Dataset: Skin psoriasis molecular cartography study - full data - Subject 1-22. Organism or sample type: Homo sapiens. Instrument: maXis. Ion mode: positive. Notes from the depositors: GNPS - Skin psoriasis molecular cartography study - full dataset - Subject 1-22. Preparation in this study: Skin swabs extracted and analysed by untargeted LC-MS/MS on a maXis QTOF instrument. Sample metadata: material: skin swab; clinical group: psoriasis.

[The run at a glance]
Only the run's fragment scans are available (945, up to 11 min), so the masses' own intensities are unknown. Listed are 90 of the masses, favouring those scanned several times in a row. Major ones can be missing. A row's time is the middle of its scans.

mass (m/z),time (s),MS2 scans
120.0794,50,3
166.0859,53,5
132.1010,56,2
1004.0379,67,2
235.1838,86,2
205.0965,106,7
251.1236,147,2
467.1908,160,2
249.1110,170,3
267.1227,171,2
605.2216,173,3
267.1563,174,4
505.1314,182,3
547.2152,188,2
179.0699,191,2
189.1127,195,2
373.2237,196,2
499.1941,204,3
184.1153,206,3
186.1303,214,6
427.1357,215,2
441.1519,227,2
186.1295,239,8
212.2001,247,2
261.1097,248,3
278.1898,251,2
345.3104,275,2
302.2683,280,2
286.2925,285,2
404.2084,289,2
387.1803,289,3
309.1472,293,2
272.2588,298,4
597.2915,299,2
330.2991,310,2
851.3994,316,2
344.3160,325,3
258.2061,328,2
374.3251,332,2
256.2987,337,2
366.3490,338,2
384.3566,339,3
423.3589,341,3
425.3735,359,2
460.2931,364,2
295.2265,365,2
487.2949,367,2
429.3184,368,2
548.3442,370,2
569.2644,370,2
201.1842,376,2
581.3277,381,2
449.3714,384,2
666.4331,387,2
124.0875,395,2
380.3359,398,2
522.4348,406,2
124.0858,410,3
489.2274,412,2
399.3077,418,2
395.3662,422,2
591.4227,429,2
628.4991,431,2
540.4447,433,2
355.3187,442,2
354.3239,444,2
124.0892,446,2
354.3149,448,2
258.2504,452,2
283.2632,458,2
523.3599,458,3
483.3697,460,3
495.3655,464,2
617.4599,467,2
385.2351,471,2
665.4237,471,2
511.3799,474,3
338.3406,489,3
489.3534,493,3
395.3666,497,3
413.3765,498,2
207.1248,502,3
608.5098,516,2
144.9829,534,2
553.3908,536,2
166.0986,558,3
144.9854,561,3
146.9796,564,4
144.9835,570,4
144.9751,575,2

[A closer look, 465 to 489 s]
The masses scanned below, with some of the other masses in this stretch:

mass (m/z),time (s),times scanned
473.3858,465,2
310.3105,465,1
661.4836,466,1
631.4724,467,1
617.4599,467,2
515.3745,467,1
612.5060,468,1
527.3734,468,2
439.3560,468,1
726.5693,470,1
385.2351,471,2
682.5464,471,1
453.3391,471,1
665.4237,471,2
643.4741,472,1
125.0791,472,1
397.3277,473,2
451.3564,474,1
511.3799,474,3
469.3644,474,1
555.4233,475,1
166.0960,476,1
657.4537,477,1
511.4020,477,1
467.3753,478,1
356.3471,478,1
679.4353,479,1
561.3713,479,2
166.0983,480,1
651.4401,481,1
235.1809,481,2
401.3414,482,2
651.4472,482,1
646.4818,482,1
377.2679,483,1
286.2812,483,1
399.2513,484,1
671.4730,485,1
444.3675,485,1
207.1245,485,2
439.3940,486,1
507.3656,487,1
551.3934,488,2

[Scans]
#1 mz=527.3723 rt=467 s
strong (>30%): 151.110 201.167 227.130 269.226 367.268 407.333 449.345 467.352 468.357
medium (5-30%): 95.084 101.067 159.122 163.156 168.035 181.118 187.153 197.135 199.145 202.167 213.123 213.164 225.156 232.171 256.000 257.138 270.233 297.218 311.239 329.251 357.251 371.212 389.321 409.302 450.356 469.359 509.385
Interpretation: Ion formula C33H51O5+; adduct and structure open. Some main peaks are unassigned, so the spectrum may be mixed.

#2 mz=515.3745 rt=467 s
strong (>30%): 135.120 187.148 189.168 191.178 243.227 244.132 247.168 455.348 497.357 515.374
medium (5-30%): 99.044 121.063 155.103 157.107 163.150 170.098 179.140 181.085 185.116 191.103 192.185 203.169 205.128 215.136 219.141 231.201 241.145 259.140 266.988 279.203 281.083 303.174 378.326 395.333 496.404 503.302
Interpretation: Ion formula probably C32H51O5+. Some main peaks are unassigned, so the spectrum may be mixed.

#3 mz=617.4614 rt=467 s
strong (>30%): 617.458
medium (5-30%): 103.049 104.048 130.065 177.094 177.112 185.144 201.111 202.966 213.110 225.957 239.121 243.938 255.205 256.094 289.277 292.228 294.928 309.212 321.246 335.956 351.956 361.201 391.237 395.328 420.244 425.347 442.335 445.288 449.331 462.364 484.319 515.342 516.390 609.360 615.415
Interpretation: Ion formula probably C32H66NaO9+. This ion alone may not settle the call.

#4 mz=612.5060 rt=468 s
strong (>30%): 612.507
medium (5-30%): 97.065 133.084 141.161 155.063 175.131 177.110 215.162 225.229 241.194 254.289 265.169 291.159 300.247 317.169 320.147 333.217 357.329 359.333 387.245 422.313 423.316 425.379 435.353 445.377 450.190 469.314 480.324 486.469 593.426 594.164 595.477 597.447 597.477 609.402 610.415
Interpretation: Ion formula probably C32H70NO9+. A better scan would help confirm this.

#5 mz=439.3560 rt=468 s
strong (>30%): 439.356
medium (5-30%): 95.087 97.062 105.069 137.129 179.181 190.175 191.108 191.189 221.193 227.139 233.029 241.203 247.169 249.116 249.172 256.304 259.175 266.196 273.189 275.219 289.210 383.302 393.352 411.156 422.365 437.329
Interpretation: Ion formula probably C30H47O2+.

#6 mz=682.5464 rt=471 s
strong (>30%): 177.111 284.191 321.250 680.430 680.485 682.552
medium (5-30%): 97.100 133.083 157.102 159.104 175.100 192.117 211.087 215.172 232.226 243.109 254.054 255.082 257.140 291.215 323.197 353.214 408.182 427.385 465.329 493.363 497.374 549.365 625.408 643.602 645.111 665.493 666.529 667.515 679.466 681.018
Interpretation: By mass alone: 157.102 C12H13+, 97.100 C7H13+.

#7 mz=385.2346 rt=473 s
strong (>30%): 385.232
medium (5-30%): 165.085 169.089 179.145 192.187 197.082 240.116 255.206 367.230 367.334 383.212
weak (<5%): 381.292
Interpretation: Ion formula probably C22H34NaO4+. A better scan would help confirm this.

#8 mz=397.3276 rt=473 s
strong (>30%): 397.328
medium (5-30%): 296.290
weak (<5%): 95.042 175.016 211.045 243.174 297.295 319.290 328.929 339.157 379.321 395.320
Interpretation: Ion formula C22H46NaO4+; adduct and structure open. This ion alone may not settle the call.

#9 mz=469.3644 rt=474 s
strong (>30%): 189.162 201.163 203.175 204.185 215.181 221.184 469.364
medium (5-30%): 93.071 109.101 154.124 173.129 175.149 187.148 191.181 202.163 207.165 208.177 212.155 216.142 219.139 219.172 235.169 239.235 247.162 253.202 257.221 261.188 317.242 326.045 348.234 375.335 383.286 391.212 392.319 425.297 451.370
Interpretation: Ion formula probably C31H49O3+. A better scan would help confirm this. Some main peaks are unassigned, so the spectrum may be mixed.

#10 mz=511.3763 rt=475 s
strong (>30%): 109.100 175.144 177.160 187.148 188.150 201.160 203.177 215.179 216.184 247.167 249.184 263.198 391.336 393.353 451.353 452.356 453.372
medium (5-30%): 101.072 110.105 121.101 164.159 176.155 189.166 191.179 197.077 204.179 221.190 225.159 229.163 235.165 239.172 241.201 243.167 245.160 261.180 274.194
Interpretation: Ion formula C33H51O4+; adduct and structure open.

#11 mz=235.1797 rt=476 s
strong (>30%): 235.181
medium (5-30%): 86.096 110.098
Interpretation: Ion C14H23N2O+, likely [M+H]+ of C14H22N2O; structure open. A better scan would help confirm this. Estimated probability 0.88.
Annotated peaks:
m/z 86.096 C5H12N+
m/z 235.181 precursor

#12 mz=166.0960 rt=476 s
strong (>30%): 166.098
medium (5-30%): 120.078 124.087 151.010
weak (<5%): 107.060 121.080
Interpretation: Ion C8H12N3O+, likely [M+H]+ of C8H11N3O; structure open. Estimated probability 0.81.
Annotated peaks:
m/z 107.060 C6H7N2+ (C2H5NO lost)
m/z 124.087 C6H10N3+ (C2H2O lost)
m/z 166.098 precursor

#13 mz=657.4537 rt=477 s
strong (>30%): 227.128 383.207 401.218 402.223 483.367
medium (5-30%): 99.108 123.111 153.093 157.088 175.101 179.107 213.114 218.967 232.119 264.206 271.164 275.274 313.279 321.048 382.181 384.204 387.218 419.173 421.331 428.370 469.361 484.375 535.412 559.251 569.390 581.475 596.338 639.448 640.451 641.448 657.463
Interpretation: Ion formula probably C36H65O10+.
Annotated peaks:
m/z 179.107 C11H15O2+
m/z 213.114 C11H17O4+
m/z 227.128 C12H19O4+
m/z 275.274 C20H35+
m/z 383.207 C20H31O7+
m/z 401.218 C20H33O8+
m/z 421.331 C26H45O4+
m/z 483.367 C28H51O6+
m/z 639.448 C36H63O9+ (H2O lost)
m/z 640.451 C36H64O9+•
m/z 657.463 precursor

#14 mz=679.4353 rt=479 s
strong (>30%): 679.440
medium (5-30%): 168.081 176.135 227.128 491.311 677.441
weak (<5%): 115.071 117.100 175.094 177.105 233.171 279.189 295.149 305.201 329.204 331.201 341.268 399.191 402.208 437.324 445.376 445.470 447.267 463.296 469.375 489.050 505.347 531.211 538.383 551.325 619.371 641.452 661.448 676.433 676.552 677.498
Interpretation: Ion formula C36H64NaO10+; adduct and structure open. A better scan would help confirm this.

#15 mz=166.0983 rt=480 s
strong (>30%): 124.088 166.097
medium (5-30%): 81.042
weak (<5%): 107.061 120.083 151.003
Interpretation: Ion formula probably C8H12N3O+. A better scan would help confirm this. Estimated probability 0.72.
Candidates for C8H11N3O [M+H]+, with the chance of each:
N-(4,6-dimethylpyrimidin-2-yl)acetamide, CC(=O)Nc1nc(C)cc(C)n1: 13%
not listed: 87%
Annotated peaks:
m/z 107.061 C6H7N2+ (C2H5NO lost)
m/z 124.088 C6H10N3+ (C2H2O lost)
m/z 166.097 precursor

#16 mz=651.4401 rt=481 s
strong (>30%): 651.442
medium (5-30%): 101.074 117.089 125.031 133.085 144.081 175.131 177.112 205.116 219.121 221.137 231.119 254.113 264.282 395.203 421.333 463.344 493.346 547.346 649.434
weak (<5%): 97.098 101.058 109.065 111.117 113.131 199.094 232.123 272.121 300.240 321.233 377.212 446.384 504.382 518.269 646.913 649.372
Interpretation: Ion formula probably C35H64NaO9+. This ion alone may not settle the call. Estimated probability 0.69.
Annotated peaks:
m/z 109.065 C7H9O+
m/z 111.117 C8H15+
m/z 113.131 C8H17+
m/z 199.094 C8H16NaO4+
m/z 231.119 C9H20NaO5+
m/z 377.212 C16H34NaO8+
m/z 395.203 C19H32NaO7+
m/z 421.333 C26H45O4+
m/z 463.344 C28H47O5+
m/z 493.346 C27H50NaO6+
m/z 651.442 precursor

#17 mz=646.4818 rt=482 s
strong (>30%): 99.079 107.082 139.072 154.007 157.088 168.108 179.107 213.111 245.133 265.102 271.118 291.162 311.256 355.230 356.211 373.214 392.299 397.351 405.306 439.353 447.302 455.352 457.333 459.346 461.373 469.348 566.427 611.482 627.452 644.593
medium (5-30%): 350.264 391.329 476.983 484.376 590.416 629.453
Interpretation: Mass differences fit NH3 to 629.453, C4H8 to 590.416.

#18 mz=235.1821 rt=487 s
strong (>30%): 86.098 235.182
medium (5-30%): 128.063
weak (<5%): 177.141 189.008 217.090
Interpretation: Ion C14H23N2O+, likely [M+H]+ of C14H22N2O; structure open. A better scan would help confirm this. Estimated probability 0.83.
Annotated peaks:
m/z 86.098 C5H12N+
m/z 235.182 precursor

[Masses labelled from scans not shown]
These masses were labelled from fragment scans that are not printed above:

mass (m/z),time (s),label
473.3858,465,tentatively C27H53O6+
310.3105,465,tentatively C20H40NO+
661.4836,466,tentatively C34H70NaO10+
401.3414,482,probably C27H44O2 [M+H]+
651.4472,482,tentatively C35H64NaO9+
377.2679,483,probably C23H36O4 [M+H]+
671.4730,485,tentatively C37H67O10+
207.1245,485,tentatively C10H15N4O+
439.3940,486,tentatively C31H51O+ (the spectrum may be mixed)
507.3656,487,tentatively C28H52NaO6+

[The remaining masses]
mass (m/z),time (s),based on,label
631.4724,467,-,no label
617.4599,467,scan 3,tentatively C32H66NaO9+
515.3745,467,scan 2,tentatively C32H51O5+ (the spectrum may be mixed)
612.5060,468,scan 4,tentatively C32H70NO9+
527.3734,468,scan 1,probably C33H51O5+ (the spectrum may be mixed)
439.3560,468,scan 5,tentatively C30H47O2+
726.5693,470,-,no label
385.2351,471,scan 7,tentatively C22H34NaO4+
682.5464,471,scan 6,no label
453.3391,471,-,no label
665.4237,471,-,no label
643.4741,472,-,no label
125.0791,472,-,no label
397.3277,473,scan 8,probably C22H46NaO4+
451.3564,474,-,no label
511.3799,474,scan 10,probably C33H51O4+
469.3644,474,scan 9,tentatively C31H49O3+ (the spectrum may be mixed)
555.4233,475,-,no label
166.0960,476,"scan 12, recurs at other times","probably C8H11N3O [M+H]+ (perhaps background, or a peak's tail)"
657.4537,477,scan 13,tentatively C36H65O10+
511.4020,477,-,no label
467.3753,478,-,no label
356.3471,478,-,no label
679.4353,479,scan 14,probably C36H64NaO10+
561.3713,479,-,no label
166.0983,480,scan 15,tentatively C8H12N3O+
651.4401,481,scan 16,tentatively C35H64NaO9+
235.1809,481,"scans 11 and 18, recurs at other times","probably C14H22N2O [M+H]+ (perhaps background, or a peak's tail)"
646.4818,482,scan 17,no label
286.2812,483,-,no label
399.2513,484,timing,probably [M+Na]+ of the molecule that gives 377.2679 (C23H36O4)
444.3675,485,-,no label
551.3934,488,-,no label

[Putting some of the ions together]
- At 483 s, 2 masses probably come from one molecule, C23H36O4: 377.2679 [M+H]+ and 399.2513 [M+Na]+.